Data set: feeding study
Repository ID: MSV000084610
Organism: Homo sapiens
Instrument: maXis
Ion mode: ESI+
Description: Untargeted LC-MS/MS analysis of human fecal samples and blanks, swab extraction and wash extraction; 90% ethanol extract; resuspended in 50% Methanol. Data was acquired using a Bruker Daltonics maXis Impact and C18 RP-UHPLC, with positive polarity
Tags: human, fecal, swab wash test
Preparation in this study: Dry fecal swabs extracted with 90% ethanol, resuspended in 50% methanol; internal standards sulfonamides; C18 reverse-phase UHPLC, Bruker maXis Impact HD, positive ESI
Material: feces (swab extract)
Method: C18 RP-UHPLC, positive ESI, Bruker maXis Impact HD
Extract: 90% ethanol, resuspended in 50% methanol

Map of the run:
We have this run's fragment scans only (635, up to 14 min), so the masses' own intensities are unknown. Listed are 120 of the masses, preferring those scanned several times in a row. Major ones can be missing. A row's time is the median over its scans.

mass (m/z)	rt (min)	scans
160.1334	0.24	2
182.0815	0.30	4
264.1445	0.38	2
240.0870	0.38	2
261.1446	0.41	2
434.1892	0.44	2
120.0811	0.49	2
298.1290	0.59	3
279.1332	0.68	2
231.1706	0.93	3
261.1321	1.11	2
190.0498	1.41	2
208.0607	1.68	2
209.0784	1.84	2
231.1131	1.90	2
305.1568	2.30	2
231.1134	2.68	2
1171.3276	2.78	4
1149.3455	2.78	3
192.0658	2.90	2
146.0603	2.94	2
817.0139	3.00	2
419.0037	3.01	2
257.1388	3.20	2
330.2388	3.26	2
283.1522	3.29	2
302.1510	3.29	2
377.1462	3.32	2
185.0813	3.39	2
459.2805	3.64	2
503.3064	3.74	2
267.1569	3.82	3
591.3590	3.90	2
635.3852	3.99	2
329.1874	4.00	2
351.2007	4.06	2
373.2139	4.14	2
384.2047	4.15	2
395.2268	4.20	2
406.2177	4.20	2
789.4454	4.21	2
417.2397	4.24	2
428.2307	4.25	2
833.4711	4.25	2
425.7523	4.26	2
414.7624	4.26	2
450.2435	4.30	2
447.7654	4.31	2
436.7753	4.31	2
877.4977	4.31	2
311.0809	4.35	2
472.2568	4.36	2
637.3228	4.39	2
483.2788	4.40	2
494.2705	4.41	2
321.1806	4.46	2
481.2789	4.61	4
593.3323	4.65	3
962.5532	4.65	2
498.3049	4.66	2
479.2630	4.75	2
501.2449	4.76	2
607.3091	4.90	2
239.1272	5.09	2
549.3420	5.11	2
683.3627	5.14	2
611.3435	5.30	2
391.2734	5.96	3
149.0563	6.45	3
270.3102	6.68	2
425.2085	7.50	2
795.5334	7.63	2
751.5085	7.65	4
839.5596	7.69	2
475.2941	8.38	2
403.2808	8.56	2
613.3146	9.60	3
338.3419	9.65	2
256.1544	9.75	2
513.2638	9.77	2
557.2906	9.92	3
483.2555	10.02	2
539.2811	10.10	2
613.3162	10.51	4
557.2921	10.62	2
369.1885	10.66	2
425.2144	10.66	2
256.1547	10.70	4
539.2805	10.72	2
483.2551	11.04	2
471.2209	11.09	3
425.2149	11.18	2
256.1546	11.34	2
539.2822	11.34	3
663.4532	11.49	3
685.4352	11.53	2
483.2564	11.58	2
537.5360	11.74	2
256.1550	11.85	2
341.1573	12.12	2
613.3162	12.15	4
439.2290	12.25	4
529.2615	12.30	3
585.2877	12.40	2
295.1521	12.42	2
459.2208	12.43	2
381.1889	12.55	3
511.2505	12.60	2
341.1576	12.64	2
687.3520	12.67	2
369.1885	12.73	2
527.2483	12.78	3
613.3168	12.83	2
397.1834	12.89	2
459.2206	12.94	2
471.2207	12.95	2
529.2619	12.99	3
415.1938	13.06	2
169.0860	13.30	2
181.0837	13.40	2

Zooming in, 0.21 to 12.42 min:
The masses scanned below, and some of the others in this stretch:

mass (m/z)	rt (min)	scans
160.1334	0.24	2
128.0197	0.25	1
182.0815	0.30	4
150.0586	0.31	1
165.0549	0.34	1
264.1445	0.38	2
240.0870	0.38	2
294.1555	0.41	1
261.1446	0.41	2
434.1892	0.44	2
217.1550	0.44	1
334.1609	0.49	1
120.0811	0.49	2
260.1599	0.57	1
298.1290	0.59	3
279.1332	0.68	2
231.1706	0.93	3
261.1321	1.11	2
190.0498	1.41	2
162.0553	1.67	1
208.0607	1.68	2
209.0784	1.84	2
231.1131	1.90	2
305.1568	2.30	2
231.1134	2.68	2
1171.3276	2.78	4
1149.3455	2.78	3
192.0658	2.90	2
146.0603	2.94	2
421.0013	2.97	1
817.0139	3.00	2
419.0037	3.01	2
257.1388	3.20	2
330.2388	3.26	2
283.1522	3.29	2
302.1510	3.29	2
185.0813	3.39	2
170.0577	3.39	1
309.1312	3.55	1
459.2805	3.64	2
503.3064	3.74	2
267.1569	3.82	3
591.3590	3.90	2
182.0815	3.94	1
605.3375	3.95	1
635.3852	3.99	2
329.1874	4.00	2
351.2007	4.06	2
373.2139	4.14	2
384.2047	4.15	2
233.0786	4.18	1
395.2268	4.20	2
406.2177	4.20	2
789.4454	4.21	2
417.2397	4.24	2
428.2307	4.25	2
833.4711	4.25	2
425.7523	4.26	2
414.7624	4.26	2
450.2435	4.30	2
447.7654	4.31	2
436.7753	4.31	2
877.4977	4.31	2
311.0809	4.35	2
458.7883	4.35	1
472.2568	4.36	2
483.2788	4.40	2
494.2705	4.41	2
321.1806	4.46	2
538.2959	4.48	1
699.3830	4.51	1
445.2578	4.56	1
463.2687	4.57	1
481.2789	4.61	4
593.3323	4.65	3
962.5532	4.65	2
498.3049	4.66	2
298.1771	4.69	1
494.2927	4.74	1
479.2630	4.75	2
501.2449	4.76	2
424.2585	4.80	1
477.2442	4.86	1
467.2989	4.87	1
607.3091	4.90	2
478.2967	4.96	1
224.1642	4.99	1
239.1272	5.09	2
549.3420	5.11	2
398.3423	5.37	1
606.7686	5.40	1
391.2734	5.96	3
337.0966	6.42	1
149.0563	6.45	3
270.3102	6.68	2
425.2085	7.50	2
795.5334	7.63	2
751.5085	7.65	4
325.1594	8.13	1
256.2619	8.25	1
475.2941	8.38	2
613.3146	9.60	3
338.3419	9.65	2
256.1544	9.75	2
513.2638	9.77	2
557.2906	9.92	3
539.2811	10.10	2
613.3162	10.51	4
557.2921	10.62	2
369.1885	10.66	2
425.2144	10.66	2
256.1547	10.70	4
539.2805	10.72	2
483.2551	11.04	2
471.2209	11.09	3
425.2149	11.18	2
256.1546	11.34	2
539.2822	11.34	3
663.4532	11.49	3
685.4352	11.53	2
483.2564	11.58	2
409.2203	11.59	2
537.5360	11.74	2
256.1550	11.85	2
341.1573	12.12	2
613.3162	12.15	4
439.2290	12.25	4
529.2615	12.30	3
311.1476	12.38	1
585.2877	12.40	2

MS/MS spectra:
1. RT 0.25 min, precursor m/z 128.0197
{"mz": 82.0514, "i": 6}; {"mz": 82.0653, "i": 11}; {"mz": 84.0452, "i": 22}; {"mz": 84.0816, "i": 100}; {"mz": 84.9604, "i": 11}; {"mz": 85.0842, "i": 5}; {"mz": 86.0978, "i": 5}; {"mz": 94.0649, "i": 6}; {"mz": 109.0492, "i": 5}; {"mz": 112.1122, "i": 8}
Reads as inorganic or metal-containing ion. This scan alone may not settle the call. Estimated probability 0.62.

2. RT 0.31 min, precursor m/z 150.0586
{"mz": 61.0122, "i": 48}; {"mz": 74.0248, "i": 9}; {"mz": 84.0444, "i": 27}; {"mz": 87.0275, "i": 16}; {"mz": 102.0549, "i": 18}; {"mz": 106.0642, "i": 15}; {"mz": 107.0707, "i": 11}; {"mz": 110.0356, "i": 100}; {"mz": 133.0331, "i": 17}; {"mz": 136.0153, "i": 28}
Ion formula C5H12NO2S+; adduct and structure open. This scan alone may not settle the call. Much of the strong signal is not assigned to this ion.

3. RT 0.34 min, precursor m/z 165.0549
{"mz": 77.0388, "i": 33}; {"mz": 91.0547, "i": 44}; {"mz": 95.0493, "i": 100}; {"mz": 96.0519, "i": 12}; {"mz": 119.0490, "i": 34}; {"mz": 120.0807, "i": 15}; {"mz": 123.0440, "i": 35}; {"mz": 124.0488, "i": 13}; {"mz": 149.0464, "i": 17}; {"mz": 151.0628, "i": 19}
Losses from the precursor: CH2O2 to 119.0490, C2H2O3 to 91.0547. Candidate ion formulas, none certain: C9H9O3+ 0.93. Assuming C9H9O3+: fragments: 119.0490 C8H7O+, 95.0493 C6H7O+, 91.0547 C7H7+, 77.0388 C6H5+. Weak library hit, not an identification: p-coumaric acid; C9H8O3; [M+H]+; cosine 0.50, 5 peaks.

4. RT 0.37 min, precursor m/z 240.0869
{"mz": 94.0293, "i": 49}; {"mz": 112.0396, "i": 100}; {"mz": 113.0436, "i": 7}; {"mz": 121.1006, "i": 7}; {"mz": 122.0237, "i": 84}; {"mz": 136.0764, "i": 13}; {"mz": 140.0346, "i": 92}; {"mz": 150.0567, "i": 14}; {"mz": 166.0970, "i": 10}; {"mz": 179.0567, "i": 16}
C11H14NO5+; most likely C11H13NO5 as [M+H]+. No structure assigned. Estimated probability 0.96. Class: Pyridines and derivatives.
Peak formulas, by exact mass: 150.0567 = C8H8NO2+ loss of C3H6O3; 140.0346 = C6H6NO3+ loss of C5H8O2; 136.0764 = C8H10NO+ loss of C3H4O4; 122.0237 = C6H4NO2+ loss of C5H10O3; 121.1006 = C9H13+ loss of C2HNO5; 112.0396 = C5H6NO2+ loss of C6H8O3; 94.0293 = C5H4NO+ loss of C6H10O4

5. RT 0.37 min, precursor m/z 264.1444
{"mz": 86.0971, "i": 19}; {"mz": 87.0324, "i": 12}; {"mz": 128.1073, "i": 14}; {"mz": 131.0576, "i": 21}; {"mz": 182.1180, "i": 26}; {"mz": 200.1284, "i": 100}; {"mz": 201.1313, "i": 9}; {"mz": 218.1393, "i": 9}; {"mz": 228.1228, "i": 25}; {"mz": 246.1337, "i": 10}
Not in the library, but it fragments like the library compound (CC(C)(C)C(N)C(=O)OCC(=O)C(O)C(O)C(O)CO) offset by -30.0106 = -CH2O. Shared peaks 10, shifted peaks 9. Likely C11H21NO6, observed as [M+H]+. The scaffold is a hypothesis.
Peak formulas, by exact mass: 246.1337 = C11H20NO5+ loss of H2O; 228.1228 = C11H18NO4+ loss of 2 H2O; 218.1393 = C10H20NO4+ loss of CH2O2; 200.1284 = C10H18NO3+ loss of CH2O2 + H2O; 182.1180 = C10H16NO2+; 128.1073 = C7H14NO+ loss of C4H8O5; 86.0971 = C5H12N+ loss of C6H10O6

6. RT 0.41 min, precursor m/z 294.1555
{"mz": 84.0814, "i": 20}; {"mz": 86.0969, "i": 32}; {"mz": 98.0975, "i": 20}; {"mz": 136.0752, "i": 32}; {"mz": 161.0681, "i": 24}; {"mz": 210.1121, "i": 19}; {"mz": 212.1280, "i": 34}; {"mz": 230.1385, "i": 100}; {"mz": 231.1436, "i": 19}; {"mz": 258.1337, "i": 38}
C12H24NO7+; most likely C12H23NO7 as [M+H]+. No structure assigned. Estimated probability 0.96.
Peak formulas, by exact mass: 258.1337 = C12H20NO5+ loss of 2 H2O; 230.1385 = C11H20NO4+ loss of CH2O2 + H2O; 212.1280 = C11H18NO3+; 210.1121 = C11H16NO3+; 136.0752 = C8H10NO+; 98.0975 = C6H12N+ loss of C6H12O7; 86.0969 = C5H12N+; 84.0814 = C5H10N+

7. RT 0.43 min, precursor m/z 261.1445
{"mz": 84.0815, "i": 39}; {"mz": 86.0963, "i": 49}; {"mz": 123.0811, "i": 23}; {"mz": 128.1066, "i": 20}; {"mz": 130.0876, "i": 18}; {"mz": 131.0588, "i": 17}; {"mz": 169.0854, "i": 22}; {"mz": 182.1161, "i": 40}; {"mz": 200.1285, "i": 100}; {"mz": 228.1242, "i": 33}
C11H21N2O5+; most likely C11H20N2O5 as [M+H]+. No structure assigned. Estimated probability 0.83. Class: Carboxylic acids and derivatives. This scan alone may not settle the call.
Peak formulas, by exact mass: 200.1285 = C10H18NO3+ loss of CH3NO2; 182.1161 = C10H16NO2+ loss of CH5NO3; 169.0854 = C9H13O3+ loss of C2H8N2O2; 130.0876 = C6H12NO2+ loss of C5H9NO3; 128.1066 = C7H14NO+ loss of C4H7NO4; 86.0963 = C5H12N+ loss of C6H9NO5; 84.0815 = C5H10N+ loss of C6H11NO5

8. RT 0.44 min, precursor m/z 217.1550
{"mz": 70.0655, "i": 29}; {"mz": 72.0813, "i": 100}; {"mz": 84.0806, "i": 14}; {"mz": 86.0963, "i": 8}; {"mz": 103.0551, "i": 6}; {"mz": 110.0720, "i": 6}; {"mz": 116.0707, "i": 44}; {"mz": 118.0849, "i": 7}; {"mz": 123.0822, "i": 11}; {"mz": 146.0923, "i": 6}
C10H21N2O3+; most likely C10H20N2O3 as [M+H]+. No structure assigned. Estimated probability 0.93. Class: Carboxylic acids and derivatives.
Candidates for C10H20N2O3 [M+H]+, with the chance of each: Valylvaline, CC(C)C(N)C(=O)NC(C(=O)O)C(C)C, p=0.16; something else, p=0.84
Peak formulas, by exact mass: 118.0849 = C5H12NO2+ loss of C5H9NO; 116.0707 = C5H10NO2+ loss of C5H11NO; 103.0551 = C8H7+; 86.0963 = C5H12N+ loss of C5H9NO3; 84.0806 = C5H10N+ loss of C5H11NO3; 72.0813 = C4H10N+ loss of C6H11NO3; 70.0655 = C4H8N+ loss of C6H13NO3

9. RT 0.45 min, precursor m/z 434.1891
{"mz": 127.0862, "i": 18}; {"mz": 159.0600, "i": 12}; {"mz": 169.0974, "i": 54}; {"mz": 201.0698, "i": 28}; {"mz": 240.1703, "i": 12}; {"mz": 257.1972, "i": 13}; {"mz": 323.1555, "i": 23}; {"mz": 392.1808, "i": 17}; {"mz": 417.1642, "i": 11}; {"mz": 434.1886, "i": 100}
C17H32N5O4S2+; most likely C17H31N5O4S2 as [M+H]+. No structure assigned. Estimated probability 0.84.
Peak formulas, by exact mass: 434.1886 = C17H32N5O4S2+ (precursor); 417.1642 = C17H29N4O4S2+ loss of NH3; 392.1808 = C15H30N5O3S2+ loss of C2H2O; 257.1972 = C12H25N4O2+ loss of C5H7NO2S2; 240.1703 = C12H22N3O2+ loss of C5H10N2O2S2; 169.0974 = C8H13N2O2+; 159.0600 = C6H11N2OS+; 127.0862 = C6H11N2O+

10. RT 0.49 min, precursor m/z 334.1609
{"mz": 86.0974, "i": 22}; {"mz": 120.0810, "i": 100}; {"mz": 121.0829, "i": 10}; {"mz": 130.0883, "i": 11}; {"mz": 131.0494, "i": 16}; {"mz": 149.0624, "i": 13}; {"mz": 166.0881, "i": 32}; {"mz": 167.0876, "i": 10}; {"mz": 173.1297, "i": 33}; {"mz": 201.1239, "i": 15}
Small ions: 86.0974 C5H12N+. Possible markers: 86.0974 (leucine or isoleucine immonium). Candidate ion formulas, none certain: C13H24N3O7+ 0.13.

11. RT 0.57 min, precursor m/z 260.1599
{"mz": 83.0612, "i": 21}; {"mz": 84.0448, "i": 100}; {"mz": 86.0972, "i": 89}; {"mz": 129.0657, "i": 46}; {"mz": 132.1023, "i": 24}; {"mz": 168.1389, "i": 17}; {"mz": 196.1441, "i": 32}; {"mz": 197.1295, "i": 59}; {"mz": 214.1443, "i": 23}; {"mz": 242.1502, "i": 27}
Tentatively Gln-Leu, CC(C)CC(NC(=O)C(N)CCC(N)=O)C(=O)O or a related isomer (C11H21N3O4, [M+H]+). Estimated probability 0.51. Class: Carboxylic acids and derivatives.
Peak formulas, by exact mass: 242.1502 = C11H20N3O3+ loss of H2O; 197.1295 = C10H17N2O2+ loss of CH5NO2; 196.1441 = C10H18N3O+ loss of CH2O2 + H2O; 168.1389 = C10H18NO+ loss of CH4N2O3; 132.1023 = C6H14NO2+ loss of C5H8N2O2; 129.0657 = C5H9N2O2+ loss of C6H13NO2; 86.0972 = C5H12N+ loss of C6H10N2O4; 84.0448 = C4H6NO+ loss of C7H16N2O3; 83.0612 = C4H7N2+ loss of C7H15NO4

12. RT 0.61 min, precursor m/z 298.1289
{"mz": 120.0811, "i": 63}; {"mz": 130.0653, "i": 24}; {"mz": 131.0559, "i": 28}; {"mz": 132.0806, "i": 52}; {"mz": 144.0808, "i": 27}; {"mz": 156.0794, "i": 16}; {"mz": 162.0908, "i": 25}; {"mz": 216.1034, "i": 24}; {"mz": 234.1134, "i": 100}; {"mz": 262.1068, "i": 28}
C14H20NO6+; most likely C14H19NO6 as [M+H]+. No structure assigned. Estimated probability 0.97.
Candidates for C14H19NO6 [M+H]+, with the chance of each: O=C(O)C(Cc1ccccc1)NCC1(O)OCC(O)C1O, p=0.28; O=CC(NC(Cc1ccccc1)C(=O)O)C(O)C(O)CO (in silico), p=0.05; O=C(O)C(Cc1ccccc1)N=CC(O)C(O)C(O)CO (in silico), p=0.03; something else, p=0.64
Peak formulas, by exact mass: 262.1068 = C14H16NO4+ loss of 2 H2O; 234.1134 = C13H16NO3+ loss of CH2O2 + H2O; 216.1034 = C13H14NO2+; 162.0908 = C10H12NO+ loss of C4H8O5; 156.0794 = C11H10N+; 144.0808 = C10H10N+ loss of C4H10O6; 132.0806 = C9H10N+ loss of C5H10O6; 130.0653 = C9H8N+ loss of C5H12O6; 120.0811 = C8H10N+ loss of C6H10O6

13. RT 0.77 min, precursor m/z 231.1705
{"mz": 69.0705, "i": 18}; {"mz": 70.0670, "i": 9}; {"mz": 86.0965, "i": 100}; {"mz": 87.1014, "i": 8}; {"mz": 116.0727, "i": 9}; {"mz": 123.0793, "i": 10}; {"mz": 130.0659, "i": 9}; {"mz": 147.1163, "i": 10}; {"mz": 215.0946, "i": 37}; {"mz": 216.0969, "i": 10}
C11H23N2O3+; most likely C11H22N2O3 as [M+H]+. No structure assigned. Estimated probability 0.95. Class: Carboxylic acids and derivatives.
Peak formulas, by exact mass: 86.0965 = C5H12N+ loss of C6H11NO3; 69.0705 = C5H9+ loss of C6H14N2O3

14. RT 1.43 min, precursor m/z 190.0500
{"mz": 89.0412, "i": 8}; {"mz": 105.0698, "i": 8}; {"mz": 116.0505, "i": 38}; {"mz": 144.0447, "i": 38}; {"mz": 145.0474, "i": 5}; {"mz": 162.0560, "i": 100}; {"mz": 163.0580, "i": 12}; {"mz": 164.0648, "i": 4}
Likely Kynurenic acid, O=C(O)c1cc(=O)c2ccccc2[nH]1 (C10H7NO3, [M+H]+). Estimated probability 0.79.
Candidates for C10H7NO3 [M+H]+, with the chance of each: Kynurenic acid, O=C(O)c1cc(=O)c2ccccc2[nH]1, p=0.79; 8-hydroxy-2-quinolinecarboxylic acid, O=C(O)c1ccc2cccc(O)c2n1, p=0.05; something else, p=0.16
Peak formulas, by exact mass: 162.0560 = C9H8NO2+ loss of CO; 144.0447 = C9H6NO+ loss of CH2O2; 116.0505 = C8H6N+ loss of C2H2O3

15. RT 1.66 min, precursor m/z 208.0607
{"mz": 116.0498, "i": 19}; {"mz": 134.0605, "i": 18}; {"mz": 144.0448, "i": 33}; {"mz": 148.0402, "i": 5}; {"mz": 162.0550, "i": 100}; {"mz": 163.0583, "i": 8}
C10H10NO4+; most likely C10H9NO4 as [M+H]+. No structure assigned. Estimated probability 1.00. Class: Indoles and derivatives.
Candidates for C10H9NO4 [M+H]+, with the chance of each: 2-(7-hydroxy-2-oxo-1,3-dihydroindol-3-yl)acetic acid, O=C(O)CC1C(=O)Nc2c(O)cccc21, p=0.14; 2-(6-hydroxy-2-oxo-1,3-dihydroindol-3-yl)acetic acid, O=C(O)CC1C(=O)Nc2cc(O)ccc21, p=0.05; 2-(5-hydroxy-2-oxo-1,3-dihydroindol-3-yl)acetic acid, O=C(O)CC1C(=O)Nc2ccc(O)cc21 (in silico), p=0.03; something else, p=0.78
Peak formulas, by exact mass: 162.0550 = C9H8NO2+ loss of CH2O2; 148.0402 = C8H6NO2+ loss of C2H4O2; 144.0448 = C9H6NO+ loss of CH2O2 + H2O; 134.0605 = C8H8NO+ loss of C2H2O3; 116.0498 = C8H6N+ loss of C2H4O4

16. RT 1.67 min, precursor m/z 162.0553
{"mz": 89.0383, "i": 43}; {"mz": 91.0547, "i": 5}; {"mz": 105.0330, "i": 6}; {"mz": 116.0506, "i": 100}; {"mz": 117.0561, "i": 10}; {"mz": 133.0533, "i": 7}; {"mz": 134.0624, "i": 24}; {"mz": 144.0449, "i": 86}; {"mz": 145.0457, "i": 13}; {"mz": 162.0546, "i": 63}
Ion formula C9H8NO2+; adduct and structure open. Estimated probability 1.00. Class: Quinolines and derivatives. Possibly formed in the source.
Peak formulas, by exact mass: 162.0546 = C9H8NO2+ (precursor); 144.0449 = C9H6NO+ loss of H2O; 116.0506 = C8H6N+ loss of CH2O2; 105.0330 = C7H5O+ loss of C2H3NO; 91.0547 = C7H7+ loss of C2HNO2; 89.0383 = C7H5+ loss of C2H3NO2

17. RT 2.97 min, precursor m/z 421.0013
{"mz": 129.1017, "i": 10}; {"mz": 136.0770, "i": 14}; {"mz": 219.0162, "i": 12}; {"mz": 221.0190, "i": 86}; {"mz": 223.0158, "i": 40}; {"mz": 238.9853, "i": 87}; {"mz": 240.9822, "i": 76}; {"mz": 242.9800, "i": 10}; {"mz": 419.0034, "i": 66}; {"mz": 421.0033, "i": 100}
Not annotated.

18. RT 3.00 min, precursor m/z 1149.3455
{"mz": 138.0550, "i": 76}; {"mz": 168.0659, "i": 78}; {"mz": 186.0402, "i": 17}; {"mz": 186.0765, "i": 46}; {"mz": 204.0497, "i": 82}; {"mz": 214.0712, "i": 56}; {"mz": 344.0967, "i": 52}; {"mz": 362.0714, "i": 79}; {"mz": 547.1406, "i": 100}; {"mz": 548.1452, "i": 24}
Best ion formula, uncertain: C50H60Cl2N10NaO16+. This ion alone may not settle the call. Estimated probability 0.62.

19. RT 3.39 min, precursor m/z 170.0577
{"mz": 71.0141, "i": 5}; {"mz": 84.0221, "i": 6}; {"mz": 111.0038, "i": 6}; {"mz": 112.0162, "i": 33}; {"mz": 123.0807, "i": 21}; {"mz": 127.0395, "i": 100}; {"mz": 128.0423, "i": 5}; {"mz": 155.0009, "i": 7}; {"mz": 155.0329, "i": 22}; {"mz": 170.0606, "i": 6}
Candidate ion formulas, none certain: C4H13NO4P+ 0.25.

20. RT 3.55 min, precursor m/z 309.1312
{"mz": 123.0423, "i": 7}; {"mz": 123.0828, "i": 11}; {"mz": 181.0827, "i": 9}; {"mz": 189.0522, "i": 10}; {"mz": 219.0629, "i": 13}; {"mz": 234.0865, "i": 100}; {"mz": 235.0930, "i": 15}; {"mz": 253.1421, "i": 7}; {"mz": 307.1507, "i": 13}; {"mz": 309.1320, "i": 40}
Best ion formula, uncertain: C14H22NaO6+. Estimated probability 0.55.
Peak formulas, by exact mass: 309.1320 = C14H22NaO6+ (precursor); 235.0930 = C11H16NaO4+ loss of C3H6O2; 219.0629 = C10H12NaO4+ loss of C4H10O2; 189.0522 = C9H10NaO3+ loss of C5H12O3

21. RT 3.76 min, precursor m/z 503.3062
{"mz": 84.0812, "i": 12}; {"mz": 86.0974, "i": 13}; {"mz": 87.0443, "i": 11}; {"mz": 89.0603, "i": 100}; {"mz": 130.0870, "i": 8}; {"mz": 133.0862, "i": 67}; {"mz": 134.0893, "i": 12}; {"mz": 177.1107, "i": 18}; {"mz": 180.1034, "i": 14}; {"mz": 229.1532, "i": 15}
Small ions: 89.0603 C4H9O2+, 87.0443 C4H7O2+, 86.0974 C5H12N+, 84.0812 C5H10N+. Possible markers: 89.0603 (polyethylene glycol unit).

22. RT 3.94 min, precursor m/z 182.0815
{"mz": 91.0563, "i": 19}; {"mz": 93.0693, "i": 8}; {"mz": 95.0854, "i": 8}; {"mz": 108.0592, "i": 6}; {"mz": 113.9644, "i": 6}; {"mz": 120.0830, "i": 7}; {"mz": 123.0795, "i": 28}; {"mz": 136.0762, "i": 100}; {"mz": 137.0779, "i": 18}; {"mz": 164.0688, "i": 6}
C9H12NO3+; most likely C9H11NO3 as [M+H]+. No structure assigned. Estimated probability 0.89.
Peak formulas, by exact mass: 136.0762 = C8H10NO+ loss of CH2O2; 95.0854 = C7H11+ loss of C2HNO3; 93.0693 = C7H9+ loss of C2H3NO3

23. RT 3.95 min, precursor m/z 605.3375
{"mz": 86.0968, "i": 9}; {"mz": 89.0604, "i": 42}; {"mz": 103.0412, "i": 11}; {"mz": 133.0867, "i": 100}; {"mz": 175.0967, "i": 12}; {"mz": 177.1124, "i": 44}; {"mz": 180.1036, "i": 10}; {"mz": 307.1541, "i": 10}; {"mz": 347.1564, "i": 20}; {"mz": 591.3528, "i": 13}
Small ions: 89.0604 C4H9O2+, 86.0968 C5H12N+. Possible markers: 89.0604 (polyethylene glycol unit).

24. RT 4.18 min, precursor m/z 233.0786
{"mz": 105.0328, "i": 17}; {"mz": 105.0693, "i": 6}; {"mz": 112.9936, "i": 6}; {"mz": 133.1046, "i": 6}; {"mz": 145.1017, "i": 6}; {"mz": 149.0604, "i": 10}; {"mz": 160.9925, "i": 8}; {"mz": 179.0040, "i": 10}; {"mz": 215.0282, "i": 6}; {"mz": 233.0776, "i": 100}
Best ion formula, uncertain: C11H14NaO4+. Estimated probability 0.56.
Candidates for C11H14O4 [M+Na]+, with the chance of each: 2-(2-Hydroxyethoxy)ethyl benzoate, O=C(OCCOCCO)c1ccccc1, p=0.22; 2,2-dimethoxyethyl benzoate, COC(COC(=O)c1ccccc1)OC, p=0.10; something else, p=0.68
Peak formulas, by exact mass: 233.0776 = C11H14NaO4+ (precursor); 149.0604 = C9H9O2+ loss of C2H5NaO2

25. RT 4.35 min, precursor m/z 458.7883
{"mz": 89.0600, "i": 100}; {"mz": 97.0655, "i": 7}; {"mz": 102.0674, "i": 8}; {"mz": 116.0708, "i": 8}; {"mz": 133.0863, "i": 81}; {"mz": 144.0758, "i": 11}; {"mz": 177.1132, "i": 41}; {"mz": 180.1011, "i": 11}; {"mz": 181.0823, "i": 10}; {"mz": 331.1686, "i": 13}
Small ions: 116.0708 C5H10NO2+, 89.0600 C4H9O2+. Possible markers: 89.0600 (polyethylene glycol unit).

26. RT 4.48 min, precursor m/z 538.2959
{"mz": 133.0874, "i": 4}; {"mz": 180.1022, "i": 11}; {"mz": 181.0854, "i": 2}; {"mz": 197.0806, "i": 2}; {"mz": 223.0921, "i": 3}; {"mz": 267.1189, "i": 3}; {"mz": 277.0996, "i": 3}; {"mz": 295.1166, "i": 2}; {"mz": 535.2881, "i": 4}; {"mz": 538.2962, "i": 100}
Not annotated.

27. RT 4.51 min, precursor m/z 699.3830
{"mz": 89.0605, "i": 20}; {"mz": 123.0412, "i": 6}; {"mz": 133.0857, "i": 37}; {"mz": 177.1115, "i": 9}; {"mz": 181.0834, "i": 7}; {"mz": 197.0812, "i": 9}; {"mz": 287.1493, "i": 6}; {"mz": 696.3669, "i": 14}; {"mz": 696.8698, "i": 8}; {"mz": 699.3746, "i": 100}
Small ions: 89.0605 C4H9O2+. Possible markers: 89.0605 (polyethylene glycol unit).

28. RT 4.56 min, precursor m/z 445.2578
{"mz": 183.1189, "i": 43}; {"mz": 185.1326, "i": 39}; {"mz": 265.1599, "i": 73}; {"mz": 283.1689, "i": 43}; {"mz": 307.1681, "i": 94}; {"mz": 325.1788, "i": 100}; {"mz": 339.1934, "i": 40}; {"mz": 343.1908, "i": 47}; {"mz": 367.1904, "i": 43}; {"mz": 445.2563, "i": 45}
Best ion formula, uncertain: C26H37O6+. Estimated probability 0.74.
Peak formulas, by exact mass: 445.2563 = C26H37O6+ (precursor); 367.1904 = C23H27O4+; 343.1908 = C21H27O4+ loss of C5H10O2; 339.1934 = C22H27O3+ loss of C4H10O3; 325.1788 = C21H25O3+ loss of C5H12O3; 283.1689 = C19H23O2+ loss of C7H14O4; 265.1599 = C19H21O+ loss of C7H16O5; 185.1326 = C14H17+; 183.1189 = C14H15+

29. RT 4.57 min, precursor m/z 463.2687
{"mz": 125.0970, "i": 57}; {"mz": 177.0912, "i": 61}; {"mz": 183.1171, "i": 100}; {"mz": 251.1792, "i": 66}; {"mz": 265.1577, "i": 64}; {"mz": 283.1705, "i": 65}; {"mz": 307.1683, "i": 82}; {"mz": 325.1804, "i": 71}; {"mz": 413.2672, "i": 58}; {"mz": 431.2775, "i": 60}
Best ion formula, uncertain: C26H39O7+. This ion alone may not settle the call. Estimated probability 0.68.
Peak formulas, by exact mass: 283.1705 = C19H23O2+ loss of C7H16O5; 251.1792 = C19H23+; 183.1171 = C14H15+; 177.0912 = C11H13O2+; 125.0970 = C8H13O+

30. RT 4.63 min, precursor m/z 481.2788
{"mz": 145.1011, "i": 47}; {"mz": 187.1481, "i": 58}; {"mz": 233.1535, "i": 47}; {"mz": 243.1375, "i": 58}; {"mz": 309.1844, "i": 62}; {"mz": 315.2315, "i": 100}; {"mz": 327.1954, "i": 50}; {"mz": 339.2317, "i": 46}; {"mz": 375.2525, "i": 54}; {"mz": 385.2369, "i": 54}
Best ion formula, uncertain: C26H41O8+. Estimated probability 0.76.
Peak formulas, by exact mass: 385.2369 = C24H33O4+; 375.2525 = C23H35O4+ loss of C3H6O4; 339.2317 = C23H31O2+; 315.2315 = C21H31O2+ loss of C5H10O6; 243.1375 = C16H19O2+; 233.1535 = C15H21O2+; 187.1481 = C14H19+; 145.1011 = C11H13+

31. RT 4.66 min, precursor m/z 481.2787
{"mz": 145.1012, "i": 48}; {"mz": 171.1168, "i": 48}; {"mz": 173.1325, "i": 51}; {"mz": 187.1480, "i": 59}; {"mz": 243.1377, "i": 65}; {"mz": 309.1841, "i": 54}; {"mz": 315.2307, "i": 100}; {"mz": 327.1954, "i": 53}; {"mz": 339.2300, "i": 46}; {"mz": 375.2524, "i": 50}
Best ion formula, uncertain: C26H41O8+. Estimated probability 0.76.
Peak formulas, by exact mass: 375.2524 = C23H35O4+ loss of C3H6O4; 339.2300 = C23H31O2+; 315.2307 = C21H31O2+ loss of C5H10O6; 243.1377 = C16H19O2+; 187.1480 = C14H19+; 173.1325 = C13H17+; 171.1168 = C13H15+; 145.1012 = C11H13+

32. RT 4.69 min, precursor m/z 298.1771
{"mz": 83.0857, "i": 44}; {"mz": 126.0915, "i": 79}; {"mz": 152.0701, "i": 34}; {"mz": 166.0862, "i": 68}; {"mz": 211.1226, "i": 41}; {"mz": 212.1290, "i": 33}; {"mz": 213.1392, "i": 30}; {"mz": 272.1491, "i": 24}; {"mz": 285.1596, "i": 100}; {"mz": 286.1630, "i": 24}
Small ions: 83.0857 C6H11+.

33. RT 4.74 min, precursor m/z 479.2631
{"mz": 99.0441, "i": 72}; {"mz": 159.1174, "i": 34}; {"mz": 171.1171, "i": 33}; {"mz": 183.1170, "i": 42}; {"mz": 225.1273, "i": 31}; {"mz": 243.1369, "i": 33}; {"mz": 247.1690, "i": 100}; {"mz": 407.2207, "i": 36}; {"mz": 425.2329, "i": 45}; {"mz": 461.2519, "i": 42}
C26H39O8+; most likely C26H38O8 as [M+H]+. No structure assigned. Estimated probability 0.86.
Peak formulas, by exact mass: 461.2519 = C26H37O7+ loss of H2O; 425.2329 = C26H33O5+ loss of 3 H2O; 407.2207 = C26H31O4+; 247.1690 = C16H23O2+; 243.1369 = C16H19O2+; 225.1273 = C16H17O+; 183.1170 = C14H15+; 171.1171 = C13H15+; 159.1174 = C12H15+; 99.0441 = C5H7O2+

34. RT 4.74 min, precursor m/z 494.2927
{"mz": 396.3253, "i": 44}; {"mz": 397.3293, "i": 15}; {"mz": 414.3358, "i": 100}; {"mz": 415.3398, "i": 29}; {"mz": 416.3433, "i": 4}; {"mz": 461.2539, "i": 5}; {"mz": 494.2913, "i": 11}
C27H44NO5S+; most likely C27H43NO5S as [M+H]+. No structure assigned. Estimated probability 0.81.
Peak formulas, by exact mass: 494.2913 = C27H44NO5S+ (precursor); 414.3358 = C27H44NO2+ loss of SO3; 396.3253 = C27H42NO+ loss of H2O4S

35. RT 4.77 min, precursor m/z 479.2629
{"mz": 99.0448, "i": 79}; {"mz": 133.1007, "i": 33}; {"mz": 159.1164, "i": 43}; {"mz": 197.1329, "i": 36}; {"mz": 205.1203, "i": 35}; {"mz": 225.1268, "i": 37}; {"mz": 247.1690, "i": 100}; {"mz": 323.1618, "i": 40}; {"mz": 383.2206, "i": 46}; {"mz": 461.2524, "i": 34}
C26H39O8+; most likely C26H38O8 as [M+H]+. No structure assigned. This scan alone may not settle the call. Estimated probability 0.76.
Candidates for C26H38O8 [M+H]+, with the chance of each: C=C1CC2C(C)(CCC(=O)O)C(C(C)(C)O)CCC2(C)C2C(=O)OC(C)(C(=O)OC)C(=O)C12C, p=0.15; C=C1CC2C(C)(CCC(=O)O)C(C(C)(C)O)CCC2(C)C2(C(=O)OC)C(=O)C(C)(O)C(=O)C12C, p=0.03; something else, p=0.82
Peak formulas, by exact mass: 461.2524 = C26H37O7+ loss of H2O; 383.2206 = C24H31O4+; 247.1690 = C16H23O2+; 225.1268 = C16H17O+; 197.1329 = C15H17+; 159.1164 = C12H15+; 133.1007 = C10H13+; 99.0448 = C5H7O2+

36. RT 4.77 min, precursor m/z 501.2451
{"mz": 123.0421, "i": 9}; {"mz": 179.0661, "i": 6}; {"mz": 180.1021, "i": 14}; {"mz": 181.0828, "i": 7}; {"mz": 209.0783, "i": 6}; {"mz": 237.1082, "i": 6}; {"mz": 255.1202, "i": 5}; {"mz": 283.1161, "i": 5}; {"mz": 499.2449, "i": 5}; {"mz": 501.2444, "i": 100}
Comes out with scan 33, and together they fit one molecule, C26H38O8, as [M+H]+ there and [M+Na]+ here. So this ion is probably C26H38NaO8+.

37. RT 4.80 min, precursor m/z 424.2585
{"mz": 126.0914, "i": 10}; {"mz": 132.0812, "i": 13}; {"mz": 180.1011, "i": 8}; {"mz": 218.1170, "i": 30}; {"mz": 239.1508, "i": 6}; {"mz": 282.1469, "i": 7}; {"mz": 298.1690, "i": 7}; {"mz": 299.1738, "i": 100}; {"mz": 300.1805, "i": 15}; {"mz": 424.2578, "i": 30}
Best ion formula, uncertain: C25H34N3O3+. Estimated probability 0.51.
Peak formulas, by exact mass: 424.2578 = C25H34N3O3+ (precursor); 299.1738 = C18H23N2O2+ loss of C7H11NO; 282.1469 = C18H20NO2+ loss of C7H14N2O; 218.1170 = C13H16NO2+; 180.1011 = C10H14NO2+; 132.0812 = C9H10N+; 126.0914 = C7H12NO+

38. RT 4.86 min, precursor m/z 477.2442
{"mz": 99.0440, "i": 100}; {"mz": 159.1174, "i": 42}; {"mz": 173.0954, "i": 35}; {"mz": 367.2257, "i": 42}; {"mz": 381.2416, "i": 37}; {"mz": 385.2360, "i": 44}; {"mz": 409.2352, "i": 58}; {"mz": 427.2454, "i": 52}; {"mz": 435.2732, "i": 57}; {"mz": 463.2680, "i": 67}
Small ions: 159.1174 C12H15+.

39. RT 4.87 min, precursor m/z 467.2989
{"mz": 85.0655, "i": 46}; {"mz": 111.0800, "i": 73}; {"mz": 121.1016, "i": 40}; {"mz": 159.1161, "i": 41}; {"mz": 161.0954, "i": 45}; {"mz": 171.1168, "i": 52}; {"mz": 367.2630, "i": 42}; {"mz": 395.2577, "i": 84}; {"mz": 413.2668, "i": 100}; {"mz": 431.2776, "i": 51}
Best ion formula, uncertain: C26H43O7+. Estimated probability 0.54.
Peak formulas, by exact mass: 431.2776 = C26H39O5+ loss of 2 H2O; 413.2668 = C26H37O4+ loss of 3 H2O; 395.2577 = C26H35O3+; 367.2630 = C25H35O2+; 171.1168 = C13H15+; 161.0954 = C11H13O+; 159.1161 = C12H15+; 121.1016 = C9H13+; 111.0800 = C7H11O+; 85.0655 = C5H9O+

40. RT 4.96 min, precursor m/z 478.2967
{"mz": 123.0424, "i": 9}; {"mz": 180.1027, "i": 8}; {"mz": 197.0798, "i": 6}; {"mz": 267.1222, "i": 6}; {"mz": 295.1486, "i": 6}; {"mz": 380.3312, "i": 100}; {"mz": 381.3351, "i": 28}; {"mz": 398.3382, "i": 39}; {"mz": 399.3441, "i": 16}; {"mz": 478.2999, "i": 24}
Best ion formula, uncertain: C27H44NO4S+. Estimated probability 0.63.
Peak formulas, by exact mass: 478.2999 = C27H44NO4S+ (precursor); 398.3382 = C27H44NO+ loss of SO3; 380.3312 = C27H42N+ loss of H2O4S; 180.1027 = C10H14NO2+

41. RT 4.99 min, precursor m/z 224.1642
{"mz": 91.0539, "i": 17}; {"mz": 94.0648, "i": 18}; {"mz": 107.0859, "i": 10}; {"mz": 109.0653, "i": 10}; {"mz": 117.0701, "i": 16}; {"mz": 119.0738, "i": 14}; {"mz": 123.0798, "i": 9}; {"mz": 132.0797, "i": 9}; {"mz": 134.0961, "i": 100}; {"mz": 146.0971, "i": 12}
Candidate ion formulas, none certain: C13H22NO2+ 0.73. Assuming C13H22NO2+: fragments: 146.0971 C10H12N+, 134.0961 C9H12N+, 117.0701 C9H9+, 109.0653 C7H9O+, 107.0859 C8H11+, 94.0648 C6H8N+, 91.0539 C7H7+.

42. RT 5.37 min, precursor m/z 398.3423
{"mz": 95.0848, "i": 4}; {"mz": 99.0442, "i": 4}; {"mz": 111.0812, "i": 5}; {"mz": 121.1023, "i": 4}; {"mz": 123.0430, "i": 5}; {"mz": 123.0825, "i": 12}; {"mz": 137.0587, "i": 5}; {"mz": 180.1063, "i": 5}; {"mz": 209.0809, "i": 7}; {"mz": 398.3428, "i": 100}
Small ions: 121.1023 C9H13+.

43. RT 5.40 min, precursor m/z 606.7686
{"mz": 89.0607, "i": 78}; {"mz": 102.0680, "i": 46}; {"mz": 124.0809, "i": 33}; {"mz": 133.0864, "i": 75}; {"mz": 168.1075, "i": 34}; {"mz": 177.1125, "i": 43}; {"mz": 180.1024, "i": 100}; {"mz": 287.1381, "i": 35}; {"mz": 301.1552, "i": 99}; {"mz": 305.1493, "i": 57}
Small ions: 89.0607 C4H9O2+. Possible markers: 89.0607 (polyethylene glycol unit).

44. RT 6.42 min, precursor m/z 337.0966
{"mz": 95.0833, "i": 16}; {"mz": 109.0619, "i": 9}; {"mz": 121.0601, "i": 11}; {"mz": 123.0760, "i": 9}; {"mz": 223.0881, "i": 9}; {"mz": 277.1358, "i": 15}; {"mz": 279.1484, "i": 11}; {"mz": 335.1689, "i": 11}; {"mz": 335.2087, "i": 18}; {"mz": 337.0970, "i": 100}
Best ion formula, uncertain: C17H15FN2NaO3+.

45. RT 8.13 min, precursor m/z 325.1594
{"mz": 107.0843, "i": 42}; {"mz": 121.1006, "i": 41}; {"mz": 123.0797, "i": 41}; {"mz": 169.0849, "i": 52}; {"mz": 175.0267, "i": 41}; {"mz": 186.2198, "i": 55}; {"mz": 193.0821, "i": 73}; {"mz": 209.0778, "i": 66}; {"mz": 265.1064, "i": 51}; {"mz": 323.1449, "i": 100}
Unassigned.

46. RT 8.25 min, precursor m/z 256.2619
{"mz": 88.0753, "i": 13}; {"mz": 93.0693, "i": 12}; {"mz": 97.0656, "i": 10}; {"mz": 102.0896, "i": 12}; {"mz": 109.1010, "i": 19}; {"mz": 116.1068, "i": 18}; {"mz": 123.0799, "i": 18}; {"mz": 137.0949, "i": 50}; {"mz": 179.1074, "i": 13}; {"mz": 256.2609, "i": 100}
C16H34NO+; most likely C16H33NO as [M+H]+. No structure assigned.

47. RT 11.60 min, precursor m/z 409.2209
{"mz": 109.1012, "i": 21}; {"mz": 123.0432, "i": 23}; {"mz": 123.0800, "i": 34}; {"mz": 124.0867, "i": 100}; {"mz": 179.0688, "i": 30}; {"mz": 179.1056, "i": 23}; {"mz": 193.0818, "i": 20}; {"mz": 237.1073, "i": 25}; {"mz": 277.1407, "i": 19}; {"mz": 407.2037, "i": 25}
Best ion formula, uncertain: C20H34NaO7+. This spectrum alone may not be enough to confirm it. Estimated probability 0.68.
Peak formulas, by exact mass: 277.1407 = C14H22NaO4+ loss of C6H12O3; 193.0818 = C9H14NaO3+; 109.1012 = C8H13+

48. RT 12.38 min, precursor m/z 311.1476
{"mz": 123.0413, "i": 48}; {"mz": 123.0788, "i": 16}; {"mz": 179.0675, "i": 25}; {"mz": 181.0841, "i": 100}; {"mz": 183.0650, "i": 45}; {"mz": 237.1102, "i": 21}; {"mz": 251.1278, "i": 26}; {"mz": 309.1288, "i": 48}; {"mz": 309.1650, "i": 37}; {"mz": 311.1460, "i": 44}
Best ion formula, uncertain: C14H24NaO6+. This spectrum alone may not be enough to confirm it. Estimated probability 0.51.
Peak formulas, by exact mass: 311.1460 = C14H24NaO6+ (precursor); 183.0650 = C9H11O4+; 179.0675 = C8H12NaO3+ loss of C6H12O3

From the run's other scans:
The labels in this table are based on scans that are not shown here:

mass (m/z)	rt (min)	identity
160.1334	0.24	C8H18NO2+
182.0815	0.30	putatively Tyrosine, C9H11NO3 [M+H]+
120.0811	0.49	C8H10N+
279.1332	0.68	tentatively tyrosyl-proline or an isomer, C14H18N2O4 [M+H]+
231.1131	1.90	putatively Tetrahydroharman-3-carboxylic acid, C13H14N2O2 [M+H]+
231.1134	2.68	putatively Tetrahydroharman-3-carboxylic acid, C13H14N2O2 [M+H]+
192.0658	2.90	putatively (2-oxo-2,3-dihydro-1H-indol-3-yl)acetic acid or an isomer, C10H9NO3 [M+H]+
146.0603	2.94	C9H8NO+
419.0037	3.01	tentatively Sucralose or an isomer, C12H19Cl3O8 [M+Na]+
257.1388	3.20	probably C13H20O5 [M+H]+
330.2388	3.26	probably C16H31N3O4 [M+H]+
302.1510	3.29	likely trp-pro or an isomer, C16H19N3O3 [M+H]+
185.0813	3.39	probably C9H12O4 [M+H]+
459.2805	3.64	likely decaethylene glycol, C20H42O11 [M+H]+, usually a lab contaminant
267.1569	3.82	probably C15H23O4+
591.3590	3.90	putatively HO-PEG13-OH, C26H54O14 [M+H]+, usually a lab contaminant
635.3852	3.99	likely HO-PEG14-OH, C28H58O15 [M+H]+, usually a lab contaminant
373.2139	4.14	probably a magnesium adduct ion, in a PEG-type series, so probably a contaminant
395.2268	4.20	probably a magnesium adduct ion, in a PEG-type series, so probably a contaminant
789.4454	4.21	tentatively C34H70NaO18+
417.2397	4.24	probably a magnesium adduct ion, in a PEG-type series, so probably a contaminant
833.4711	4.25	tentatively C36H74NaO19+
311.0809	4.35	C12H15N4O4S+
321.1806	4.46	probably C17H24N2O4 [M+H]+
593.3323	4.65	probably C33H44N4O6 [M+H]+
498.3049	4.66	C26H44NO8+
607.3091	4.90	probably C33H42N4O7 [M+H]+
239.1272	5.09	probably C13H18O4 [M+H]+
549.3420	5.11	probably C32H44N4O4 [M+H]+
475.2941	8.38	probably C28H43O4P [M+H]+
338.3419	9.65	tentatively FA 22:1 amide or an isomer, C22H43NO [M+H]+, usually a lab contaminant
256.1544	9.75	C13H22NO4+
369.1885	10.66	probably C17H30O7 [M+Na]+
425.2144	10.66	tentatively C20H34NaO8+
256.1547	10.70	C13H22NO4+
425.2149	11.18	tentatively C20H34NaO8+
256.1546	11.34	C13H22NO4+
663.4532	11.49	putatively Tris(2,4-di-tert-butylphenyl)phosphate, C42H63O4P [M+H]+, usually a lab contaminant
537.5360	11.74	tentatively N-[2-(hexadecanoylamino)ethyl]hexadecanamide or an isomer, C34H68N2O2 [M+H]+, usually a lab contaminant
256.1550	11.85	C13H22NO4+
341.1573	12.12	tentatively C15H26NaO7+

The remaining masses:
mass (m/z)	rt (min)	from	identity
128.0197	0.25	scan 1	probably an inorganic or metal-containing ion
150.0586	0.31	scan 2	probably C5H12NO2S+ (the spectrum may be mixed)
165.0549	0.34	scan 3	not assigned
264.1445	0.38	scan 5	probably C11H21NO6 [M+H]+
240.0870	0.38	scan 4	probably C11H13NO5 [M+H]+
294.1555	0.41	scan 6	probably C12H23NO7 [M+H]+
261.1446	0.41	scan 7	probably C11H20N2O5 [M+H]+
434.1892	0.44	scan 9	probably C17H31N5O4S2 [M+H]+
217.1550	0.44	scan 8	probably C10H20N2O3 [M+H]+
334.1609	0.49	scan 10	not assigned
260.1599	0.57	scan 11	tentatively Gln-Leu or an isomer, C11H21N3O4 [M+H]+
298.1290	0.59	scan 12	probably C14H19NO6 [M+H]+
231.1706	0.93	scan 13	probably C11H22N2O3 [M+H]+
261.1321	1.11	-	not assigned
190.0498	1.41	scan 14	likely Kynurenic acid, C10H7NO3 [M+H]+
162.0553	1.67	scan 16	C9H8NO2+
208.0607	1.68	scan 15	probably C10H9NO4 [M+H]+
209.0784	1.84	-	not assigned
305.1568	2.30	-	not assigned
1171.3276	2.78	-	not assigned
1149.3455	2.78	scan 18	tentatively C50H60Cl2N10NaO16+
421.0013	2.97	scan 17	not assigned
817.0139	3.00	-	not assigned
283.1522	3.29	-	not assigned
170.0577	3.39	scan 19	not assigned
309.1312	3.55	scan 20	tentatively C14H22NaO6+
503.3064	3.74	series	probably an ethoxylated polymer, one of a series 44.026 Da apart in neutral mass
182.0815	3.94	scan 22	probably C9H11NO3 [M+H]+
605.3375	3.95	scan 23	not assigned
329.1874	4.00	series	probably an ethoxylated polymer, one of a series 44.026 Da apart in neutral mass
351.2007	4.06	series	probably an ethoxylated polymer, one of a series 44.026 Da apart in neutral mass
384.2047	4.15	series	probably an ethoxylated polymer, one of a series 44.026 Da apart in neutral mass
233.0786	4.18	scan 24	tentatively C11H14NaO4+
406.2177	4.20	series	probably an ethoxylated polymer, one of a series 44.026 Da apart in neutral mass
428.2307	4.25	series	probably an ethoxylated polymer, one of a series 44.026 Da apart in neutral mass
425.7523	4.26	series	probably an ethoxylated polymer, one of a series 44.026 Da apart in neutral mass
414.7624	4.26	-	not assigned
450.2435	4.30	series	probably an ethoxylated polymer, one of a series 44.026 Da apart in neutral mass
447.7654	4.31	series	probably an ethoxylated polymer, one of a series 44.026 Da apart in neutral mass
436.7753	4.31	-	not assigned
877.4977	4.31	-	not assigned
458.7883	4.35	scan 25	not assigned
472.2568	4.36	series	probably an ethoxylated polymer, one of a series 44.026 Da apart in neutral mass
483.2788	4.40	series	probably an ethoxylated polymer, one of a series 44.026 Da apart in neutral mass
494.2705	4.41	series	probably an ethoxylated polymer, one of a series 44.026 Da apart in neutral mass
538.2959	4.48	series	probably an ethoxylated polymer, one of a series 44.026 Da apart in neutral mass
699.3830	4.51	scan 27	not assigned
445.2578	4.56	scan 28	tentatively C26H37O6+
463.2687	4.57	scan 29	tentatively C26H39O7+
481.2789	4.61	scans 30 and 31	tentatively C26H41O8+
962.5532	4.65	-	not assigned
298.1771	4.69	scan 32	not assigned
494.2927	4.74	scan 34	probably C27H43NO5S [M+H]+
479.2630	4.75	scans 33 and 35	probably C26H38O8 [M+H]+
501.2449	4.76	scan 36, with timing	probably [M+Na]+ of the molecule that gives 479.2630 (C26H38O8)
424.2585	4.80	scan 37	tentatively C25H34N3O3+
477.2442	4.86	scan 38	not assigned
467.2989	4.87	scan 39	tentatively C26H43O7+
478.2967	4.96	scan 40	tentatively C27H44NO4S+
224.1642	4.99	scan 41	not assigned
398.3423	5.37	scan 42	not assigned
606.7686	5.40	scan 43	not assigned
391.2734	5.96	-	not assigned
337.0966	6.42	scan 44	tentatively C17H15FN2NaO3+
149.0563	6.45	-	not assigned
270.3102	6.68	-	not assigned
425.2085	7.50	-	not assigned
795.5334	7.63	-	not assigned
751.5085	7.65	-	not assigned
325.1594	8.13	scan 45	not assigned
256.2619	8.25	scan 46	probably C16H33NO [M+H]+
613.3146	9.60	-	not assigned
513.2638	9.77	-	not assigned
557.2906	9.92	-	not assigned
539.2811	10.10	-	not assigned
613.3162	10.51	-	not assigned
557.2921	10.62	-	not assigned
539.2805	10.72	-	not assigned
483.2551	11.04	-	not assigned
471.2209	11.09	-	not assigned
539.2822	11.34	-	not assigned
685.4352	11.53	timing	probably [M+Na]+ of the molecule that gives 663.4532 (putatively Tris(2,4-di-tert-butylphenyl)phosphate), usually a lab contaminant
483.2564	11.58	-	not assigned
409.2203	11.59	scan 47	tentatively C20H34NaO7+
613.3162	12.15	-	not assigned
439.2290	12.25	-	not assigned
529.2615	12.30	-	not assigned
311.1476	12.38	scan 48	tentatively C14H24NaO6+
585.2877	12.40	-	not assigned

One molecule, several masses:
- At 4.75 min, 2 masses probably come from one molecule, C26H38O8: 479.2630 [M+H]+ and 501.2449 [M+Na]+.
- At 11.49 min, 2 masses probably come from one molecule, putatively Tris(2,4-di-tert-butylphenyl)phosphate (C42H63O4P), usually a lab contaminant: 663.4532 [M+H]+ and 685.4352 [M+Na]+.